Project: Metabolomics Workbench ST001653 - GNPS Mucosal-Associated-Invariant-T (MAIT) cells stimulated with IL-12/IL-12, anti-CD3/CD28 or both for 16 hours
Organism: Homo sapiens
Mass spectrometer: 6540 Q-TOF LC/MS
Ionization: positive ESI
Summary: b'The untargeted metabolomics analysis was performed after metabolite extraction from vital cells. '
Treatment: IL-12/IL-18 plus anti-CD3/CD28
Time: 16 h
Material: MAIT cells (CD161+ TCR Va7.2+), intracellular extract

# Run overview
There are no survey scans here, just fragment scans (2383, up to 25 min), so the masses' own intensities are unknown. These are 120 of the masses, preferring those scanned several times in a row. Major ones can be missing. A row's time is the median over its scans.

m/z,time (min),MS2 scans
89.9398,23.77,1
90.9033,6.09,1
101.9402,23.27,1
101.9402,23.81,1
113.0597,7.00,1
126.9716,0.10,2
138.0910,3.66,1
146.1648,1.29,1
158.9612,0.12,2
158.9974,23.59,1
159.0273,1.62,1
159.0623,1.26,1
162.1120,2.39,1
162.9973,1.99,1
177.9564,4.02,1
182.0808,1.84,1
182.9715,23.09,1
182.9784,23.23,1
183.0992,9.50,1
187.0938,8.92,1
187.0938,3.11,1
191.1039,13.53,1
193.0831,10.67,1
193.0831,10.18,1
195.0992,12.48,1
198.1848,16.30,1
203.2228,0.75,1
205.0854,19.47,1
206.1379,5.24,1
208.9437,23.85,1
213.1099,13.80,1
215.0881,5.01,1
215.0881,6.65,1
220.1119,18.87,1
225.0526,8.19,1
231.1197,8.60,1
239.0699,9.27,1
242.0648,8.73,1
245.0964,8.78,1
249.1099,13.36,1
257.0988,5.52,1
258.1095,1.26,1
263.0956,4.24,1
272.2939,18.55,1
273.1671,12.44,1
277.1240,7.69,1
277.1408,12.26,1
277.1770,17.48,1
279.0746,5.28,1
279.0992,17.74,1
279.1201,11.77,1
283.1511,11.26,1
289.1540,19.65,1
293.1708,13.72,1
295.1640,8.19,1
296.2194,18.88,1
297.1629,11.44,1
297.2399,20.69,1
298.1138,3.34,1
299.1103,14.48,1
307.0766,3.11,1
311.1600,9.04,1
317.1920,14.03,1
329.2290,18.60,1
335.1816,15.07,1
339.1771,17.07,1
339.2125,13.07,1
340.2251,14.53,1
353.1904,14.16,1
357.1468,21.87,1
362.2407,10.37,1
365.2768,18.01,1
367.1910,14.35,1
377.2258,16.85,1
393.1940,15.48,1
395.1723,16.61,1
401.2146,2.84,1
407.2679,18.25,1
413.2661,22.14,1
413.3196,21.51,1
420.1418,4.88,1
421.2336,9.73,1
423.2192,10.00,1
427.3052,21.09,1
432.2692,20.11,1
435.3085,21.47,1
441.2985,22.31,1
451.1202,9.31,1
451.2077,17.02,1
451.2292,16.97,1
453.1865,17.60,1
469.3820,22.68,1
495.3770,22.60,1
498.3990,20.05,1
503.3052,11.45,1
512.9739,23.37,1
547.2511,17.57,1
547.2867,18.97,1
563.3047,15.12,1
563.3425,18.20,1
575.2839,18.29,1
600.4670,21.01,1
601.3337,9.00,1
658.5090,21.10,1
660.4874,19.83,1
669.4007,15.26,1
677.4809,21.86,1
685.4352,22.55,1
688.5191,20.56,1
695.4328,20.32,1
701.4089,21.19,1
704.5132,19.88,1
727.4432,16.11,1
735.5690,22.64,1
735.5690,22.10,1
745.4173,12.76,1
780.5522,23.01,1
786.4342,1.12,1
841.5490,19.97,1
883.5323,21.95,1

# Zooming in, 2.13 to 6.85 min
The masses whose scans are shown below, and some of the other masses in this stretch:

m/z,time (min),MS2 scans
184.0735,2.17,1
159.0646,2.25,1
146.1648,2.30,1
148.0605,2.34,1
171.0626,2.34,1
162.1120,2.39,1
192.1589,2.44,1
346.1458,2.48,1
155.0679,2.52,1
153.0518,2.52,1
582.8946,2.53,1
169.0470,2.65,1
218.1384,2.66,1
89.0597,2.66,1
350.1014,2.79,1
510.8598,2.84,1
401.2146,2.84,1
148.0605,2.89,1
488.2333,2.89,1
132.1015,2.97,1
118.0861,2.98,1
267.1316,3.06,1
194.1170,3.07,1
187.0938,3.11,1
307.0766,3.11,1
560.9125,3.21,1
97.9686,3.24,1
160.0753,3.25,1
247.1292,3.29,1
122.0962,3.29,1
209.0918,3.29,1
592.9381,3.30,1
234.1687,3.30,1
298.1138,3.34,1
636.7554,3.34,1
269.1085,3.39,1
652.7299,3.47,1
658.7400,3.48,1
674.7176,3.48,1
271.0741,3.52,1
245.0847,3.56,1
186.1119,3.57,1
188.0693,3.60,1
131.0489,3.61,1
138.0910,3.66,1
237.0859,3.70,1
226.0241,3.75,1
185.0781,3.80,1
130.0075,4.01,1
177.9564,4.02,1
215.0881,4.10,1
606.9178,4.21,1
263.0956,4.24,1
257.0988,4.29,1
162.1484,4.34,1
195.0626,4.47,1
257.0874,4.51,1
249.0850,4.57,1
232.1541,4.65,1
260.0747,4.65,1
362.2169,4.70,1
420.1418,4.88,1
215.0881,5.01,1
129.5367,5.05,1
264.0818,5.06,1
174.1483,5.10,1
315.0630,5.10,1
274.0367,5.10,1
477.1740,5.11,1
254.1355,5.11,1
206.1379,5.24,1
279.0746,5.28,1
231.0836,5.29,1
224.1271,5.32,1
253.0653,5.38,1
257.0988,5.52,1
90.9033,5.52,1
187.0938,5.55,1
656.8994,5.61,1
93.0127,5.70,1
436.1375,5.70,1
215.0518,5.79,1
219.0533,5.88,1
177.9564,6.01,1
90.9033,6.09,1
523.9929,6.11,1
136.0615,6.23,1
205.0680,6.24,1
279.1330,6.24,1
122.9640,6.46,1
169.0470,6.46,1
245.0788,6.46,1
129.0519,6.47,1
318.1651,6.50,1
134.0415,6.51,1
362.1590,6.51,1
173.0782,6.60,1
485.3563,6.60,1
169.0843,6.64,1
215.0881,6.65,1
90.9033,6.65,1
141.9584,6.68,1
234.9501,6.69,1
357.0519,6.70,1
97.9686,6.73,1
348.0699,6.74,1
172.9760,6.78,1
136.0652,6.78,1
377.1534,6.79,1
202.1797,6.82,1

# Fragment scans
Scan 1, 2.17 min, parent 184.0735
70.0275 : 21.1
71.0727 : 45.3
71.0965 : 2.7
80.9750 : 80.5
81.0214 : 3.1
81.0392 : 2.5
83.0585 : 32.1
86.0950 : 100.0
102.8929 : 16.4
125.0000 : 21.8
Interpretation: Composition C5H15NO4P+; not identified further.

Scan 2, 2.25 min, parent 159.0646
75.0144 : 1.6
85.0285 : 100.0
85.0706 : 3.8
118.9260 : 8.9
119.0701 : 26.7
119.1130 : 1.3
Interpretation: Ion formula probably C7H11O4+. (p = 0.61).
Annotated peaks:
  m/z 85.0285 C4H5O2+

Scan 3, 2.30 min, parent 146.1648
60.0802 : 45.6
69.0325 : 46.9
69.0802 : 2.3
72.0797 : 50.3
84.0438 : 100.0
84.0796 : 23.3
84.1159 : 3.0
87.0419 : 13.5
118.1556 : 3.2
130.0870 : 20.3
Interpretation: Ion formula probably C7H20N3+. Some main peaks are unassigned, so the spectrum may be mixed.

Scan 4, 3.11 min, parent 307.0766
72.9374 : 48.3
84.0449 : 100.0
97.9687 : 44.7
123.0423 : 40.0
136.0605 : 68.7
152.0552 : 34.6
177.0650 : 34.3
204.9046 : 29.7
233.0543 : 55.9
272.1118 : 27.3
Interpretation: Small ions: 84.0449 C4H6NO+. Possible markers: 84.0449 (glutamate or glutamine fragment).

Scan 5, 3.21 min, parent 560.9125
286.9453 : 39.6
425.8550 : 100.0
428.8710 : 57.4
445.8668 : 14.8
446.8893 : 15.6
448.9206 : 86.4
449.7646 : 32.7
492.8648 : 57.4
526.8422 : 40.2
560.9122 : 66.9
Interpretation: Likely inorganic or metal-containing ion. (p = 0.65)

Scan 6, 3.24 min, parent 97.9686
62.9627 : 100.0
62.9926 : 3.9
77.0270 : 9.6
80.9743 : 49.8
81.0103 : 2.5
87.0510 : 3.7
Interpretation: Likely inorganic or metal-containing ion. (p = 0.80)

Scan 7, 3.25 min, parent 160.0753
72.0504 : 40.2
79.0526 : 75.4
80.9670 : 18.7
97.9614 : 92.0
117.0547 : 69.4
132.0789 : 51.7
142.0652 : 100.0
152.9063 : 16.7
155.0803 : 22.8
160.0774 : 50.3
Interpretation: Mass differences fit H2O to 142.0652. Small ions: 142.0652 C10H8N+.

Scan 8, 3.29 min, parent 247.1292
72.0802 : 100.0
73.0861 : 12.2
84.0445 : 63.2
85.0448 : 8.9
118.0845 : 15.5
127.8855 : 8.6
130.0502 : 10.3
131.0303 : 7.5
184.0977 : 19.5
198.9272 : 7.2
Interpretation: Likely Val-Glu, CC(C)C(N)C(=O)NC(CCC(=O)O)C(=O)O or a close isomer (C10H18N2O5, [M+H]+). (p = 0.74). Likely class: Carboxylic acids and derivatives. This scan alone may not settle the call.
Annotated peaks:
  m/z 130.0502 C5H8NO3+
  m/z 84.0445 C4H6NO+
  m/z 72.0802 C4H10N+
Structure candidates for C10H18N2O5 [M+H]+, most likely first:
  31% Val-Glu, CC(C)C(N)C(=O)NC(CCC(=O)O)C(=O)O
  21% gamma-glutamylvaline, CC(C)C(NC(=O)CCC(N)C(=O)O)C(=O)O
  48% other

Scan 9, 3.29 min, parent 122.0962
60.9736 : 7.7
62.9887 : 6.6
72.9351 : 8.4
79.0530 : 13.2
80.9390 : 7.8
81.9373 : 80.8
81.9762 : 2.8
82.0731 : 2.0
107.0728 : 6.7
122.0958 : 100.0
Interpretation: Ion formula probably C8H12N+.

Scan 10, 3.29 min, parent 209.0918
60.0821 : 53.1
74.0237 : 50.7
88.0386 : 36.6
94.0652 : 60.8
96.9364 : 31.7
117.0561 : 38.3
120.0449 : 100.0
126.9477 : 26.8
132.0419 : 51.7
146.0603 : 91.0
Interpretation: Tentatively Kynurenine, Nc1ccccc1C(=O)CC(N)C(=O)O or a related isomer (C10H12N2O3, [M+H]+). (p = 0.61).
Annotated peaks:
  m/z 146.0603 C9H8NO+
  m/z 120.0449 C7H6NO+
  m/z 117.0561 C8H7N+•
  m/z 94.0652 C6H8N+
  m/z 88.0386 C3H6NO2+
  m/z 74.0237 C2H4NO2+
Structure candidates for C10H12N2O3 [M+H]+, most likely first:
  44% Kynurenine, Nc1ccccc1C(=O)CC(N)C(=O)O
  56% other

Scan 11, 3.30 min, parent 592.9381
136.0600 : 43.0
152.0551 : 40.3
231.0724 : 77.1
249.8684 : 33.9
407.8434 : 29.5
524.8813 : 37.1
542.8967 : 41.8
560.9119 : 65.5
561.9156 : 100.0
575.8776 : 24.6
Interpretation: Likely inorganic or metal-containing ion. (p = 0.65)

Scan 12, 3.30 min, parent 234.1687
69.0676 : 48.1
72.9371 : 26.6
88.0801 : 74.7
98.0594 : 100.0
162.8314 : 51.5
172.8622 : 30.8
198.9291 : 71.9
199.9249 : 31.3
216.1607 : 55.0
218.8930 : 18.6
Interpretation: Ion formula probably C11H24NO4+. This scan alone may not settle the call. Some main peaks are unassigned, so the spectrum may be mixed.

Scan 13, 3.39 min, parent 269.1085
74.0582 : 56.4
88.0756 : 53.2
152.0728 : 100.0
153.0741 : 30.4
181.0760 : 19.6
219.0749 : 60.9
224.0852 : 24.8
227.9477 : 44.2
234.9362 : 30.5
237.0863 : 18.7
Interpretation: Small ions: 88.0756 C4H10NO+.

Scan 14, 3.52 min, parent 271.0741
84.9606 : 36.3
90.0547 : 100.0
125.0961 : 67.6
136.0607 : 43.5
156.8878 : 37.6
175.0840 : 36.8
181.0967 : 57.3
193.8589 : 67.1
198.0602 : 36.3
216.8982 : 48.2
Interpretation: Small ions: 125.0961 C8H13O+, 90.0547 C3H8NO2+.

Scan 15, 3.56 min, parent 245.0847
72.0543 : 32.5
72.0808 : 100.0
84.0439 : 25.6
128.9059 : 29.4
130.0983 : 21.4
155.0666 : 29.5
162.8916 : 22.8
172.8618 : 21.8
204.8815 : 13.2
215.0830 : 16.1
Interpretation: Unknown.

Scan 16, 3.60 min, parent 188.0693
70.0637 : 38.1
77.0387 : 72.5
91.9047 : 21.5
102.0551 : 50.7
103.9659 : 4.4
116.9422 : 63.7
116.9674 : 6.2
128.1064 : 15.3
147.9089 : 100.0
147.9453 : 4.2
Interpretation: Small ions: 77.0387 C6H5+.

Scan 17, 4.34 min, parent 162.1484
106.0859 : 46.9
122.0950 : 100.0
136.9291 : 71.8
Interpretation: Likely formula C8H19NO2 ([M+H]+, ion C8H20NO2+). Some main peaks are unassigned, so the spectrum may be mixed.

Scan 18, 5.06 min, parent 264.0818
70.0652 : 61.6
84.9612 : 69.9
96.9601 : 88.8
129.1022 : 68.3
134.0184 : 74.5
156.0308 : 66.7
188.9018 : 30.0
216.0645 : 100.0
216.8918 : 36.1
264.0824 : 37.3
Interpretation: Small ions: 70.0652 C4H8N+. Possible markers: 70.0652 (proline immonium).

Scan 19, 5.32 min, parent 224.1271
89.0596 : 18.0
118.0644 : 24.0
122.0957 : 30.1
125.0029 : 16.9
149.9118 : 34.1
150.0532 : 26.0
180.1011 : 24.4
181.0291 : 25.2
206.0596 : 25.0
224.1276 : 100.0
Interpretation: Small ions: 122.0957 C8H12N+, 118.0644 C8H8N+, 89.0596 C4H9O2+. Possible markers: 89.0596 (polyethylene glycol unit).

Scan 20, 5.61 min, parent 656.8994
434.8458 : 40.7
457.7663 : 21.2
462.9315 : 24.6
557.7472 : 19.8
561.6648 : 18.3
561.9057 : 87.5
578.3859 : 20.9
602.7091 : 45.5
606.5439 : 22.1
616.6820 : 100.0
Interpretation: Likely inorganic or metal-containing ion. (p = 0.65)

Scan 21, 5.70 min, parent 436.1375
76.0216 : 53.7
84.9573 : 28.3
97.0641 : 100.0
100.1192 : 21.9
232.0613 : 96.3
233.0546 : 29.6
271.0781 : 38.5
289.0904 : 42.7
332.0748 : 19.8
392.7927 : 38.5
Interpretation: Candidate ion formulas, none certain: C16H26N3O9S+, score 0.12.

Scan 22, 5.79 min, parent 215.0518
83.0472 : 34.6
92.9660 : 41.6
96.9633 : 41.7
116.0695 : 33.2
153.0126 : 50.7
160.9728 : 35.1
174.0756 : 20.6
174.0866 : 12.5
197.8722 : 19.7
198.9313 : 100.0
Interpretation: No annotation.

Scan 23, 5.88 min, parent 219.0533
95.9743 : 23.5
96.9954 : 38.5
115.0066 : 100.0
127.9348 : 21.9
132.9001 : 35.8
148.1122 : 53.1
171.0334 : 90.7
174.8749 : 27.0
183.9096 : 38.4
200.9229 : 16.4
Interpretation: No annotation.

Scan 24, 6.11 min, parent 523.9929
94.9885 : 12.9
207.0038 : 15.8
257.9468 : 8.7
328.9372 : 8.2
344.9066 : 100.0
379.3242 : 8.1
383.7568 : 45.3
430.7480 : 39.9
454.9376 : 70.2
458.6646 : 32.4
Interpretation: Likely inorganic or metal-containing ion. (p = 0.65)

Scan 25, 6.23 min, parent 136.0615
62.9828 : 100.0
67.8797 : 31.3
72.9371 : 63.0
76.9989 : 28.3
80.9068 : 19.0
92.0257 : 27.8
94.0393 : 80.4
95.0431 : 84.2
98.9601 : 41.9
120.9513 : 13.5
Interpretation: Ion formula probably C5H6N5+. Some main peaks are unassigned, so the spectrum may be mixed.

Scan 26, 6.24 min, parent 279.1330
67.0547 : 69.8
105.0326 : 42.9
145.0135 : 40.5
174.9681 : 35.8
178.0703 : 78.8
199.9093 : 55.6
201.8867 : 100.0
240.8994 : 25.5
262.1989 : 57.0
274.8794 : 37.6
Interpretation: Small ions: 67.0547 C5H7+.

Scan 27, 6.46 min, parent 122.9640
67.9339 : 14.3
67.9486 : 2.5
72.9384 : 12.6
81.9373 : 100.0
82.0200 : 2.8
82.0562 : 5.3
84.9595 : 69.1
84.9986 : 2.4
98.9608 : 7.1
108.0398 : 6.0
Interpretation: Likely inorganic or metal-containing ion. (p = 0.80)

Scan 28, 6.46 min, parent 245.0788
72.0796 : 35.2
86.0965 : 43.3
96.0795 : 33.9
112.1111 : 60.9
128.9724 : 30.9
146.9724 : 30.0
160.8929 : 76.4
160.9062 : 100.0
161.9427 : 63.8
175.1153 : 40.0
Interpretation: Small ions: 112.1111 C7H14N+, 86.0965 C5H12N+. Possible markers: 86.0965 (leucine or isoleucine immonium).

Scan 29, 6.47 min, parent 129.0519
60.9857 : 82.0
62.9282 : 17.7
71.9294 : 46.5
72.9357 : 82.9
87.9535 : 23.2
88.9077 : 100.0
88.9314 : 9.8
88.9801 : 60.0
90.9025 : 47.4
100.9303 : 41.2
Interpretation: Likely inorganic or metal-containing ion. (p = 0.80)

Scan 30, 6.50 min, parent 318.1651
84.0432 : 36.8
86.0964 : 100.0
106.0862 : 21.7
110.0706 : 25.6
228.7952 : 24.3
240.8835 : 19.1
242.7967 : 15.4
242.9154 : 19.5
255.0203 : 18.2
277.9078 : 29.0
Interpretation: Ion formula probably C13H24N3O6+. The call may need more than this one scan.

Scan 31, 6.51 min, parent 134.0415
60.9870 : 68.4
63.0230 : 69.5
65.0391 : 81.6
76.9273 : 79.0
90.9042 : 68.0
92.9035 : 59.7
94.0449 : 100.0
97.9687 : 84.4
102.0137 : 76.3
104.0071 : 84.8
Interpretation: Unknown.

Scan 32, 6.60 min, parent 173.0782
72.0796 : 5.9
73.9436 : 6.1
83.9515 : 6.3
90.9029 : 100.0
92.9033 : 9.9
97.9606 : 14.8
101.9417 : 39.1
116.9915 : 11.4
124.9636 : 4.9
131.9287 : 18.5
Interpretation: Likely inorganic or metal-containing ion. (p = 0.80)

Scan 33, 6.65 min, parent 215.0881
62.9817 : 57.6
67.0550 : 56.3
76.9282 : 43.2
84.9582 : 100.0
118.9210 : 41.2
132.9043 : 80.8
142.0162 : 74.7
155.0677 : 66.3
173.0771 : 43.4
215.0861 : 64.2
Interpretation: Mass differences fit C2H2O to 173.0771, C2H4O2 to 155.0677.

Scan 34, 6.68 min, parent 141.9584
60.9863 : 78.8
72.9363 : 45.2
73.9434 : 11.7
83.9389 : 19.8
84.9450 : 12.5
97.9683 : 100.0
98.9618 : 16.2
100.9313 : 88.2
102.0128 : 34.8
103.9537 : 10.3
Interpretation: Likely inorganic or metal-containing ion. (p = 0.80)

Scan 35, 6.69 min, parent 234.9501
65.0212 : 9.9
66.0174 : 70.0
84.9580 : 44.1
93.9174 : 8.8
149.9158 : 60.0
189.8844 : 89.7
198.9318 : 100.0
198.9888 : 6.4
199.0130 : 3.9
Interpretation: Likely inorganic or metal-containing ion. (p = 0.65)

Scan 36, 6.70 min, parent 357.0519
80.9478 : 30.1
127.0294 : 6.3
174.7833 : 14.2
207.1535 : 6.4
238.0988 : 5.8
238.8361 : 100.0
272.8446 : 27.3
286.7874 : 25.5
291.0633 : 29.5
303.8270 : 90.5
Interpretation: Likely inorganic or metal-containing ion. (p = 0.65)

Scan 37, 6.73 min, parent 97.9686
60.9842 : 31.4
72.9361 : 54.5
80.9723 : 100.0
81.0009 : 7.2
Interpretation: Likely inorganic or metal-containing ion. This scan alone may not settle the call. (p = 0.78)

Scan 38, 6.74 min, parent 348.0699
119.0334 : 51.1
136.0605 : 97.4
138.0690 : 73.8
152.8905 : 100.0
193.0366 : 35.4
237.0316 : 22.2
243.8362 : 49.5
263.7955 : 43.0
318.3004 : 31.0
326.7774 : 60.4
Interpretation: Ion formula probably C10H15N5O7P+. Some main peaks are unassigned, so the spectrum may be mixed.

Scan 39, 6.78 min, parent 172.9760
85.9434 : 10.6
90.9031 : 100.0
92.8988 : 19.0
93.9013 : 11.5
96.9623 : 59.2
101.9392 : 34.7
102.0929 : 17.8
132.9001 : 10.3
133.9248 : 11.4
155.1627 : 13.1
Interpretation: Likely inorganic or metal-containing ion. (p = 0.80)

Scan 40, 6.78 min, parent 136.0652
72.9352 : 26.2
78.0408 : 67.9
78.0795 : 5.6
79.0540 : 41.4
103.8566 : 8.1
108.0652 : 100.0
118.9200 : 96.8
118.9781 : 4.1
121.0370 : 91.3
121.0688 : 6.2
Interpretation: Unknown.

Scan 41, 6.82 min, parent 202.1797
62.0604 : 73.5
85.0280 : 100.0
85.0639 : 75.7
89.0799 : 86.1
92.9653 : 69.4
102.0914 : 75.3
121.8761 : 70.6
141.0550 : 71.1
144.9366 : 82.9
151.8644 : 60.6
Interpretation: Likely formula C11H23NO2 ([M+H]+, ion C11H24NO2+). Some main peaks are unassigned, so the spectrum may be mixed.

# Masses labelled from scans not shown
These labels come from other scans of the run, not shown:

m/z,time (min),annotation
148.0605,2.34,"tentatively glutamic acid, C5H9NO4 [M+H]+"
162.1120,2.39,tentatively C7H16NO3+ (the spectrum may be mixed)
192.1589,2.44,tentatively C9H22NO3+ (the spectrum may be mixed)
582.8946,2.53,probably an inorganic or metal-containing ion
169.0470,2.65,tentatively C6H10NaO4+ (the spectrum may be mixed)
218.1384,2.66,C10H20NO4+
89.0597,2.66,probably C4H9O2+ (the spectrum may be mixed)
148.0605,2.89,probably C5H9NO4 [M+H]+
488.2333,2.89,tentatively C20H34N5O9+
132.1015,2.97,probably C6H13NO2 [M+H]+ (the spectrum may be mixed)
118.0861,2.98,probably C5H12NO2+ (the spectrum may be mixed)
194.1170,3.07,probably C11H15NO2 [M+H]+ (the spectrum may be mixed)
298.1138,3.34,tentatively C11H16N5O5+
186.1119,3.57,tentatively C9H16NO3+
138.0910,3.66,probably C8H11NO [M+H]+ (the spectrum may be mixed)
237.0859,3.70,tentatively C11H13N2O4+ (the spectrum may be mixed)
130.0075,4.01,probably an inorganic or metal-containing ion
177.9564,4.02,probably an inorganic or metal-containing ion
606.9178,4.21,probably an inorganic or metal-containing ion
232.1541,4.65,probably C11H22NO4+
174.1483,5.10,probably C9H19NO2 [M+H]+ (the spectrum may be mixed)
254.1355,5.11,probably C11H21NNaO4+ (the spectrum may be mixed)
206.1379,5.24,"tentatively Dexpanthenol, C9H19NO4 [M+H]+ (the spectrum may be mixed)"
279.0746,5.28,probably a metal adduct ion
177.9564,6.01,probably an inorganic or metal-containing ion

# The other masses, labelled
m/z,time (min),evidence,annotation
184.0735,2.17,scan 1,probably C5H15NO4P+
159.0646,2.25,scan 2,tentatively C7H11O4+
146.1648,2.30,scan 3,tentatively C7H20N3+ (the spectrum may be mixed)
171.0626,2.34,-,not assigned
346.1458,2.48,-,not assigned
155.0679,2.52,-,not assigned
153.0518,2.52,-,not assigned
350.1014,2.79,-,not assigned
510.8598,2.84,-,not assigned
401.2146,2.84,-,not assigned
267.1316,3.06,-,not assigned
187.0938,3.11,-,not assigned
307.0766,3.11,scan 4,not assigned
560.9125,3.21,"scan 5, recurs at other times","probably an inorganic or metal-containing ion (perhaps background, or a peak's tail)"
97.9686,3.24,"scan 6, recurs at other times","probably an inorganic or metal-containing ion (perhaps background, or a peak's tail)"
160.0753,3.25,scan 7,not assigned
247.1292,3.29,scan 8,"likely Val-Glu or an isomer, C10H18N2O5 [M+H]+"
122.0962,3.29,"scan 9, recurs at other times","tentatively C8H12N+ (perhaps background, or a peak's tail)"
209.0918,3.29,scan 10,"tentatively Kynurenine or an isomer, C10H12N2O3 [M+H]+"
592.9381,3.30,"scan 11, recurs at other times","probably an inorganic or metal-containing ion (perhaps background, or a peak's tail)"
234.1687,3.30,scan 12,tentatively C11H24NO4+ (the spectrum may be mixed)
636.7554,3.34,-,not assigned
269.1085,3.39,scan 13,not assigned
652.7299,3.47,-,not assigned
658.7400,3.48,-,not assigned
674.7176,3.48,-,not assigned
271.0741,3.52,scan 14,not assigned
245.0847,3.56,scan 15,not assigned
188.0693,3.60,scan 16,not assigned
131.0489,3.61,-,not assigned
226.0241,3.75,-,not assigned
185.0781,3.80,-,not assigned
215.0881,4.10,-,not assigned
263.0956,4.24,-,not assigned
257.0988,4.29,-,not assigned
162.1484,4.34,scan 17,probably C8H19NO2 [M+H]+ (the spectrum may be mixed)
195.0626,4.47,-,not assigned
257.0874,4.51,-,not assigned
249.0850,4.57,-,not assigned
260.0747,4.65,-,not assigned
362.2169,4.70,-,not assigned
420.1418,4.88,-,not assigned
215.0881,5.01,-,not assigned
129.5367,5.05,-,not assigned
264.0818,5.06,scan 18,not assigned
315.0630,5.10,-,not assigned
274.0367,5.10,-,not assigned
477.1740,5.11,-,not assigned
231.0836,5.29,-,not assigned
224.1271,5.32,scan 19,not assigned
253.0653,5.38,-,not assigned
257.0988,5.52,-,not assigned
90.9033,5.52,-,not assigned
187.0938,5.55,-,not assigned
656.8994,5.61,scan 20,probably an inorganic or metal-containing ion
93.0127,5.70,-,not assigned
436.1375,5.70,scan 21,not assigned
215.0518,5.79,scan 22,not assigned
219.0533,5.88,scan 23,not assigned
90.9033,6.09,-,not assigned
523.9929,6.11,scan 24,probably an inorganic or metal-containing ion
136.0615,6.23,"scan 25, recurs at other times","tentatively C5H6N5+ (the spectrum may be mixed) (perhaps background, or a peak's tail)"
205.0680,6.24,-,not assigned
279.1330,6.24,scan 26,not assigned
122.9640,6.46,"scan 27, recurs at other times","probably an inorganic or metal-containing ion (perhaps background, or a peak's tail)"
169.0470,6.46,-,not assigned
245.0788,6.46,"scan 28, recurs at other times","not assigned (perhaps background, or a peak's tail)"
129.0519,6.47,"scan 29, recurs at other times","probably an inorganic or metal-containing ion (perhaps background, or a peak's tail)"
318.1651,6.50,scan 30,tentatively C13H24N3O6+
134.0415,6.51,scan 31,not assigned
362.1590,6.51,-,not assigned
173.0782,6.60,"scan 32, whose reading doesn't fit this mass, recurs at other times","not assigned (perhaps background, or a peak's tail)"
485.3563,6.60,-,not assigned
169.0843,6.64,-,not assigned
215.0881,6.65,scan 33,not assigned
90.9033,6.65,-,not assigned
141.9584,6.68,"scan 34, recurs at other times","probably an inorganic or metal-containing ion (perhaps background, or a peak's tail)"
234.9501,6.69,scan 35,probably an inorganic or metal-containing ion
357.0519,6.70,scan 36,probably an inorganic or metal-containing ion
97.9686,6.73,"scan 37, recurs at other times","probably an inorganic or metal-containing ion (perhaps background, or a peak's tail)"
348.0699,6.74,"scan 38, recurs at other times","tentatively C10H15N5O7P+ (the spectrum may be mixed) (perhaps background, or a peak's tail)"
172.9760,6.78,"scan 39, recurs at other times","probably an inorganic or metal-containing ion (perhaps background, or a peak's tail)"
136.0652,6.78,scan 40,not assigned
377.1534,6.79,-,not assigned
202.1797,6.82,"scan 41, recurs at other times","probably C11H23NO2 [M+H]+ (the spectrum may be mixed) (perhaps background, or a peak's tail)"